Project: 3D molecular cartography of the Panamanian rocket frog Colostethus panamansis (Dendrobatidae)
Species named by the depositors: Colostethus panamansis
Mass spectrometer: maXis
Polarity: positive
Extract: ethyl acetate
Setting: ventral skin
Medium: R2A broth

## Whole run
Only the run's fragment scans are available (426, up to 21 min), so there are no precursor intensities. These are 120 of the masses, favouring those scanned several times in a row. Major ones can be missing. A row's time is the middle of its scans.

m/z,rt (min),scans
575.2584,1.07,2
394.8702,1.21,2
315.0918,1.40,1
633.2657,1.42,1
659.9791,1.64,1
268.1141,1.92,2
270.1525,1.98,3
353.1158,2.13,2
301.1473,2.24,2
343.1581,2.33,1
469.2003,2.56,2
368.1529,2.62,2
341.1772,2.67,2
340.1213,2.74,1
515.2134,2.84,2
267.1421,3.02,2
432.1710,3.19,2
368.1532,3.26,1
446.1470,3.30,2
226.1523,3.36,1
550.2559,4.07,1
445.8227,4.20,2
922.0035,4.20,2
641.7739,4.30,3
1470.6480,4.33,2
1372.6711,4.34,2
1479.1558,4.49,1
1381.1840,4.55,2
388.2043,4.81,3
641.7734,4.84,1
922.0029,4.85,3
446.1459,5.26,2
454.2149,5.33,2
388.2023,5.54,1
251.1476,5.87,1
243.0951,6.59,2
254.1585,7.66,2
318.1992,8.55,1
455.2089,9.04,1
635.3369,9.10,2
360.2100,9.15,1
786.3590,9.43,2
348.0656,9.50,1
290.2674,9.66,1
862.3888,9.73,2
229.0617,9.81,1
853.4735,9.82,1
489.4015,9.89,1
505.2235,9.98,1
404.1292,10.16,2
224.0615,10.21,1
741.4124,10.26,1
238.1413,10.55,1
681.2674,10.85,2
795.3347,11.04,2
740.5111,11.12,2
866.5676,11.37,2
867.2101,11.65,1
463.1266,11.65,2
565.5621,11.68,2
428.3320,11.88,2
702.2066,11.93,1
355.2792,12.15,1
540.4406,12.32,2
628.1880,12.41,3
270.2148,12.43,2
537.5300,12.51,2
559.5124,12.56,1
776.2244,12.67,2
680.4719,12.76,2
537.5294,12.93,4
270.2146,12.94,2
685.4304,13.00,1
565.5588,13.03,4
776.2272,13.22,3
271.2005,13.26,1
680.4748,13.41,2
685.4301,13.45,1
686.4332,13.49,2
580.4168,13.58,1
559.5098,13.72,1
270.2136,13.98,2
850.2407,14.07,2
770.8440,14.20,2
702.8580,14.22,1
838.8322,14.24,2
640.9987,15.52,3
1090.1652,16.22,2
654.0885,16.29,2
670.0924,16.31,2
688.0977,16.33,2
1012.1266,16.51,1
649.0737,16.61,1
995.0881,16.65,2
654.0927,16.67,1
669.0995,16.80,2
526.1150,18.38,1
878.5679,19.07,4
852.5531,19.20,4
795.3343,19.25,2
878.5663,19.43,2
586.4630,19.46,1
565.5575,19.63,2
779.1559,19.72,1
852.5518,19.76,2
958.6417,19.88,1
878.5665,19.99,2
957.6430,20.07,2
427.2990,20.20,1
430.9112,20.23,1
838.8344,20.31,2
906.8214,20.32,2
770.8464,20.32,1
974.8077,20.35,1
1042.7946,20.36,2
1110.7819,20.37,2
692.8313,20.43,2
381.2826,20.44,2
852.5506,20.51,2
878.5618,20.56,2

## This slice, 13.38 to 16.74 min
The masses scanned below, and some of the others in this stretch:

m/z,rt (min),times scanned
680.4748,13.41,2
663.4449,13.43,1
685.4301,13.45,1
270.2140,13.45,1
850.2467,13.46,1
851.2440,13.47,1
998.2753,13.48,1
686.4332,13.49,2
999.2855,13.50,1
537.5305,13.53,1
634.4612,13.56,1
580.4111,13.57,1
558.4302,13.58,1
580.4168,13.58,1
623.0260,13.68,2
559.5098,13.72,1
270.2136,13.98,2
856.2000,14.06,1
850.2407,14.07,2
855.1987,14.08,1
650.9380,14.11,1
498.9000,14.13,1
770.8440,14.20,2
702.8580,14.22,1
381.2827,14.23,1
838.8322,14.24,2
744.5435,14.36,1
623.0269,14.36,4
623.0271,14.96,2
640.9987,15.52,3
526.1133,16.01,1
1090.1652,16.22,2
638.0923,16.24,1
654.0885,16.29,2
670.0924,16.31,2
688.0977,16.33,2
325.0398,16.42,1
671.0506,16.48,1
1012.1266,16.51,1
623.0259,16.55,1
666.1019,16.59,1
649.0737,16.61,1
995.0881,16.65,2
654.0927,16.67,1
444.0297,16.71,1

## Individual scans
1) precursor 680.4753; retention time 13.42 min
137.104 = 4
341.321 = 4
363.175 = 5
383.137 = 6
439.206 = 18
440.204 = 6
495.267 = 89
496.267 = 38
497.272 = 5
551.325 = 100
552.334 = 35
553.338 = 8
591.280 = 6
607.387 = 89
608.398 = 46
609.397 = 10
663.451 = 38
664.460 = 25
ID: Likely Tris(2,4-di-tert-butylphenyl)phosphate, CC(C)(C)c1ccc(OP(=O)(Oc2ccc(C(C)(C)C)cc2C(C)(C)C)Oc2ccc(C(C)(C)C)cc2C(C)(C)C)c(C(C)(C)C)c1 or a close isomer (C42H63O4P, [M+NH4]+). Class: Organic phosphoric acids and derivatives.
Peaks: 383.137 C22H24O4P+; 439.206 C26H32O4P+; 495.267 C30H40O4P+; 551.325 C34H48O4P+; 607.387 C38H56O4P+ (loss of C4H11N); 663.451 C42H64O4P+ (loss of NH3)
Ranked candidates for C42H63O4P [M+NH4]+: Tris(2,4-di-tert-butylphenyl)phosphate, CC(C)(C)c1ccc(OP(=O)(Oc2ccc(C(C)(C)C)cc2C(C)(C)C)Oc2ccc(C(C)(C)C)cc2C(C)(C)C)c(C(C)(C)C)c1 0.44; not listed 0.56

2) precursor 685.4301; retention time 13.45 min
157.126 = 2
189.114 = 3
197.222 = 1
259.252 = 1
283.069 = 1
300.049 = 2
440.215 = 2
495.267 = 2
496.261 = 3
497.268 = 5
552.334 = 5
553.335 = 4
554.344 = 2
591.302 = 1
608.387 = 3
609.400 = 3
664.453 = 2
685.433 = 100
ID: Elutes with scan 1, and the two masses fit one molecule, C42H63O4P, as [M+NH4]+ there and [M+Na]+ here. The ion is then C42H63NaO4P+.

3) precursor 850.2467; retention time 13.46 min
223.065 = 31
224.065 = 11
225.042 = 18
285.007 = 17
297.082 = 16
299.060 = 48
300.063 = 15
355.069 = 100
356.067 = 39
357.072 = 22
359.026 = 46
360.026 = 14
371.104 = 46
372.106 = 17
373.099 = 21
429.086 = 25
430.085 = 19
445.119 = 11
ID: Reads as siloxane background ion.

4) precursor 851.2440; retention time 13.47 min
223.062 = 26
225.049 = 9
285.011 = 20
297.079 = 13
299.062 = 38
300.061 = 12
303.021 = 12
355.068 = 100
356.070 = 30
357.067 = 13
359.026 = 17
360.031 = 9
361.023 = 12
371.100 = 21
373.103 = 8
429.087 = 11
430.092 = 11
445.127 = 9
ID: Reads as siloxane background ion.

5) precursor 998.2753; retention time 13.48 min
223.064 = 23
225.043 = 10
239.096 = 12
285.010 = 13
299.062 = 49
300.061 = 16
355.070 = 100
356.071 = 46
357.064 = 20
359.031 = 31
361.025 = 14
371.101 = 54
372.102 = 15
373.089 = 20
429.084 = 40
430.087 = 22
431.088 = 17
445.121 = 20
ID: Reads as siloxane background ion.

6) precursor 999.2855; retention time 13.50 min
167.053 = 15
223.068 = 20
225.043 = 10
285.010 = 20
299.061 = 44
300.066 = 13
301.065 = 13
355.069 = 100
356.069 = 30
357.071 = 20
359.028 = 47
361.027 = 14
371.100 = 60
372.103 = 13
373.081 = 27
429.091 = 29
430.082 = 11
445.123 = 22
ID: Reads as siloxane background ion.

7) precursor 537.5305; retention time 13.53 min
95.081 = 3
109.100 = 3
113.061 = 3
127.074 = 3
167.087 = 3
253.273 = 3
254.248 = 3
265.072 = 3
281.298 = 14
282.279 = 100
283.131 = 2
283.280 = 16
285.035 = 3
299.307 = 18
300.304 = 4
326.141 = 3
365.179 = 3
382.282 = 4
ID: Tentatively N-[2-(hexadecanoylamino)ethyl]hexadecanamide, CCCCCCCCCCCCCCCC(=O)NCCNC(=O)CCCCCCCCCCCCCCC or a related isomer (C34H68N2O2, [M+H]+).
Peaks: 281.298 C18H37N2+; 282.279 C18H36NO+; 299.307 C18H39N2O+
Ranked candidates for C34H68N2O2 [M+H]+: N-[2-(hexadecanoylamino)ethyl]hexadecanamide, CCCCCCCCCCCCCCCC(=O)NCCNC(=O)CCCCCCCCCCCCCCC 0.41; not listed 0.59

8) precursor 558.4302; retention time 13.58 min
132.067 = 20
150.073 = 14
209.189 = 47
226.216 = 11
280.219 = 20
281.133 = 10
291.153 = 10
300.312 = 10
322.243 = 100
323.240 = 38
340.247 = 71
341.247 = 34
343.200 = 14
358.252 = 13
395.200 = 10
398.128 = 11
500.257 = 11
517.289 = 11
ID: No annotation.

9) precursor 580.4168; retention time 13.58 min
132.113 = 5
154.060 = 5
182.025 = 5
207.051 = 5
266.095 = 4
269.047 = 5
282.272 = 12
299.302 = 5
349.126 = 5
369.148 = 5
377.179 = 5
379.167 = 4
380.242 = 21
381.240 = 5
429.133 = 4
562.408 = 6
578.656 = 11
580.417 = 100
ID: Precursor loses H2O to 562.408. Small ions: 132.113 C5H14N3O+.

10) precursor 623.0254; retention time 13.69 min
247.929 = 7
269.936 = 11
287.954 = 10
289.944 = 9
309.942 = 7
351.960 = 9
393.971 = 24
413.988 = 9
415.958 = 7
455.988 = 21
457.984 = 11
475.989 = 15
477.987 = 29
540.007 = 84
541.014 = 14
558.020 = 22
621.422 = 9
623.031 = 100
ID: Reads as inorganic or metal-containing ion. This scan alone may not settle the call.

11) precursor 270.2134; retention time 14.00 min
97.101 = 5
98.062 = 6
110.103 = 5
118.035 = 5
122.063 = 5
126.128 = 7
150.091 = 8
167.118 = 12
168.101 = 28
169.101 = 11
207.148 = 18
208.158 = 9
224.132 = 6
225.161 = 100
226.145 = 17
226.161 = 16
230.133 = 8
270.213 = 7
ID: Unknown.

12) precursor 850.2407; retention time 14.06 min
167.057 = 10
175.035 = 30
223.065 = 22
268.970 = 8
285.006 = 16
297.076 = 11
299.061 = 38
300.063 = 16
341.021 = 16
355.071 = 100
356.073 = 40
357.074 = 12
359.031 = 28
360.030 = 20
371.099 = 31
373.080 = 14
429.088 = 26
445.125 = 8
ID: Reads as siloxane background ion.

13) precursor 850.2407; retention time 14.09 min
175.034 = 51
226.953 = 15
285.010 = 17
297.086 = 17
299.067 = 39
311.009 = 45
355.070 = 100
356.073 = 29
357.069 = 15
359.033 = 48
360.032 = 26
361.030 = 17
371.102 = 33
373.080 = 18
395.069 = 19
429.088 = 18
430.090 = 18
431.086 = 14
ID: Reads as siloxane background ion. This scan alone may not settle the call.

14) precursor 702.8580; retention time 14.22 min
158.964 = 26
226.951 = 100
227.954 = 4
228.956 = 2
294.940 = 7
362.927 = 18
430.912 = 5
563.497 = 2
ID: Probably not a sample metabolite as such: salt cluster ion, C7H14O21P2Na9+. This scan alone may not settle the call.

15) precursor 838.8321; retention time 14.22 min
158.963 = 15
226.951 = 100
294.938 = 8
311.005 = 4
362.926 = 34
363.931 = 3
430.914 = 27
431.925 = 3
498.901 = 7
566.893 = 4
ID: Probably not a sample metabolite as such: salt cluster ion, C12H8O20F6Na11+.

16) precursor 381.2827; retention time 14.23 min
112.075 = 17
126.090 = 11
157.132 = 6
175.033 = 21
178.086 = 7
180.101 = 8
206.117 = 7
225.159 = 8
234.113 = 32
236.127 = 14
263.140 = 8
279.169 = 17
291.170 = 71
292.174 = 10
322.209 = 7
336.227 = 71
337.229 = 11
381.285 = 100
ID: Ion C20H37N4O3+, likely [M+H]+ of C20H36N4O3; structure open.

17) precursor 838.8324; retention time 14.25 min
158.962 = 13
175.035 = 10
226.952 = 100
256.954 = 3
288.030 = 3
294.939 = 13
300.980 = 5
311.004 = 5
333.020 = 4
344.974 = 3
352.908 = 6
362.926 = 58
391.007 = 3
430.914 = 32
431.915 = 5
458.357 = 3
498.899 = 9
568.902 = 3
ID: Reads as salt cluster ion.

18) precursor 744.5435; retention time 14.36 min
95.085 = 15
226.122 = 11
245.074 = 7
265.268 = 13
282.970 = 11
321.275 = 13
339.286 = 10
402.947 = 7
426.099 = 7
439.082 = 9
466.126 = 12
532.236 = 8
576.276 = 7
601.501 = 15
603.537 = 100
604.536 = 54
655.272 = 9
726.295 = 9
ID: Formula candidates: C41H80NO6P2+ 0.08.

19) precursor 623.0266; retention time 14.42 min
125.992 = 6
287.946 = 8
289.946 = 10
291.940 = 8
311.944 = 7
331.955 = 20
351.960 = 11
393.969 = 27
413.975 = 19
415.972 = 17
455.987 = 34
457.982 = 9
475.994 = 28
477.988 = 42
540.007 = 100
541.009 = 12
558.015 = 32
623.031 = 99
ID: Reads as inorganic or metal-containing ion.

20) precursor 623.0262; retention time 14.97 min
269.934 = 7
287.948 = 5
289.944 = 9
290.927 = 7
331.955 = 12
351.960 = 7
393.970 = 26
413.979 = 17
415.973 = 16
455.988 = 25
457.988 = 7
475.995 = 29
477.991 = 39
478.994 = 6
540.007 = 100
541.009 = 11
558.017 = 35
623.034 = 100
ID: Reads as inorganic or metal-containing ion.

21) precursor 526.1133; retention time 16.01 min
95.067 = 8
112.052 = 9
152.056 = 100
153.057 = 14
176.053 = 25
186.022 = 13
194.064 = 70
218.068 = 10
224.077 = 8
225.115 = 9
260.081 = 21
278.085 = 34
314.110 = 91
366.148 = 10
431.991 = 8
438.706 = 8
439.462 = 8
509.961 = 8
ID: Ion C16H25N5O13P+, likely [M+H]+ of C16H24N5O13P; structure open. Class: Purine nucleotides.
Peaks: 366.148 C13H24N3O9+

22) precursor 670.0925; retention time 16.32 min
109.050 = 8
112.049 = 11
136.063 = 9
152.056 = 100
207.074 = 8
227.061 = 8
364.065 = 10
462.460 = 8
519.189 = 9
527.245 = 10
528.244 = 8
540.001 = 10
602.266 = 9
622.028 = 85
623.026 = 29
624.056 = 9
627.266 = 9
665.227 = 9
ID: Ion formula probably C19H26N7O16P2+.
Peaks: 622.028 C17H18N7O15P2+; 624.056 C17H20N7O15P2+ (loss of C2H6O)
Ranked candidates for C19H25N7O16P2 [M+H]+: Nc1nc2c(ncn2C2OC(CO)C(OP(=O)(O)OCC3OC(n4ccc(=O)[nH]c4=O)C(O)C3OP(=O)(O)O)C2O)c(=O)[nH]1 0.38; Nc1nc2c(ncn2C2OC(COP(=O)(OCC3OC(n4ccc(=O)[nH]c4=O)C(O)C3O)OP(=O)(O)O)C(O)C2O)c(=O)[nH]1 0.03; Nc1nc2c(ncn2C2OC(COP(=O)(O)O)C(O)C2OP(=O)(O)OCC2OC(n3ccc(=O)[nH]c3=O)C(O)C2O)c(=O)[nH]1 0.03; not listed 0.56

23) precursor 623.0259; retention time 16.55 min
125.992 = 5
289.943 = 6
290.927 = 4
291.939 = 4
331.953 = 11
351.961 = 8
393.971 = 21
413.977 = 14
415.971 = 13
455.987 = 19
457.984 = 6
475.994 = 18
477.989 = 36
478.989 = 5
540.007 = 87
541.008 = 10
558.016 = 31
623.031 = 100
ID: Reads as inorganic or metal-containing ion.

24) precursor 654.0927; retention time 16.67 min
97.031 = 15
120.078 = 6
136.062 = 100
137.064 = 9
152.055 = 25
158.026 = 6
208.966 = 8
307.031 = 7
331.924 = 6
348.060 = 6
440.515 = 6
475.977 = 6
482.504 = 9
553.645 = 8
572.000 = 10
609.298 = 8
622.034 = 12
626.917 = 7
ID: Ion formula probably C19H26N7O15P2+.
Peaks: 120.078 C3H10N3O2+
Ranked candidates for C19H25N7O15P2 [M+H]+: Nc1ncnc2c1ncn2C1OC(CO)C(OP(=O)(O)OCC2OC(n3ccc(=O)[nH]c3=O)C(O)C2OP(=O)(O)O)C1O 0.21; Nc1ncnc2c1ncn2C1OC(COP(=O)(OCC2OC(n3ccc(=O)[nH]c3=O)C(O)C2O)OP(=O)(O)O)C(O)C1O 0.07; Nc1ncnc2c1ncn2C1OC(COP(=O)(O)O)C(O)C1OP(=O)(O)OCC1OC(n2ccc(=O)[nH]c2=O)C(O)C1O 0.05; not listed 0.67

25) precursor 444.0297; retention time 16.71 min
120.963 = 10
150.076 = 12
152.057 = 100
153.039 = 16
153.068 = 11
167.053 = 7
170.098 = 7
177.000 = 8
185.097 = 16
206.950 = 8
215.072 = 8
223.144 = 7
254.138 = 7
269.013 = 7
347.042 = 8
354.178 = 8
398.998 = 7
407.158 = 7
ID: Ion formula probably C10H16N5O11P2+.
Peaks: 347.042 C10H12N4O8P+ (loss of H4NO3P)
Ranked candidates for C10H15N5O11P2 [M+H]+: Guanosine diphosphate, Nc1nc(=O)c2ncn(C3OC(COP(=O)(O)OP(=O)(O)O)C(O)C3O)c2[nH]1 0.35; not listed 0.65

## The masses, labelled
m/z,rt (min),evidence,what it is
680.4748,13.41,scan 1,"likely Tris(2,4-di-tert-butylphenyl)phosphate or an isomer, C42H63O4P [M+NH4]+, usually a lab contaminant"
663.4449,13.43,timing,"probably [M+H]+ of the molecule that gives 680.4748 (likely Tris(2,4-di-tert-butylphenyl)phosphate or an isomer), usually a lab contaminant"
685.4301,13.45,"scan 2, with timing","probably [M+Na]+ of the molecule that gives 680.4748 (likely Tris(2,4-di-tert-butylphenyl)phosphate or an isomer), usually a lab contaminant"
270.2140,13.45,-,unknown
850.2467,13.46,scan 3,probably a siloxane background ion
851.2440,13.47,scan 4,probably a siloxane background ion
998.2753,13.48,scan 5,probably a siloxane background ion
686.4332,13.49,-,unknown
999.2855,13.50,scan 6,probably a siloxane background ion
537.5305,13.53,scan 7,"tentatively N-[2-(hexadecanoylamino)ethyl]hexadecanamide or an isomer, C34H68N2O2 [M+H]+, usually a lab contaminant"
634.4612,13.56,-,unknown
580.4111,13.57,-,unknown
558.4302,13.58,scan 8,unknown
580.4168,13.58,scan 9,unknown
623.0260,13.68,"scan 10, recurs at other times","probably an inorganic or metal-containing ion (perhaps background, or a peak's tail)"
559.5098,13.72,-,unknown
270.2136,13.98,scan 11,unknown
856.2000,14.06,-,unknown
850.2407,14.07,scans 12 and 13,probably a siloxane background ion
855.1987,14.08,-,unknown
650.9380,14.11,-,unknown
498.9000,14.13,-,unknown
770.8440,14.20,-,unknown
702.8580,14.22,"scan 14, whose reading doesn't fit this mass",unknown
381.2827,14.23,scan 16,probably C20H36N4O3 [M+H]+
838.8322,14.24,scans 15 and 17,probably a salt cluster ion
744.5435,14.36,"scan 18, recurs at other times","unknown (perhaps background, or a peak's tail)"
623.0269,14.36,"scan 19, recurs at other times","probably an inorganic or metal-containing ion (perhaps background, or a peak's tail)"
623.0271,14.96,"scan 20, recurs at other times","probably an inorganic or metal-containing ion (perhaps background, or a peak's tail)"
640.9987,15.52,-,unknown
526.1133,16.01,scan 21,probably C16H24N5O13P [M+H]+
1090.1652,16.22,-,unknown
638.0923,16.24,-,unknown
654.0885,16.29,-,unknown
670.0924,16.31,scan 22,tentatively C19H26N7O16P2+
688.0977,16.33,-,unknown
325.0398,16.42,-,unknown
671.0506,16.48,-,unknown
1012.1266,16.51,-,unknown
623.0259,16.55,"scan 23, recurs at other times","probably an inorganic or metal-containing ion (perhaps background, or a peak's tail)"
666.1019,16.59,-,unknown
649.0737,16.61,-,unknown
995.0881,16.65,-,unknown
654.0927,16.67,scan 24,tentatively C19H26N7O15P2+
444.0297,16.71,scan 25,tentatively C10H16N5O11P2+

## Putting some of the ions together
- At 13.41 min, 3 masses probably come from one molecule, likely Tris(2,4-di-tert-butylphenyl)phosphate or an isomer (C42H63O4P), usually a lab contaminant: 680.4748 [M+NH4]+, 663.4449 [M+H]+ and 685.4301 [M+Na]+.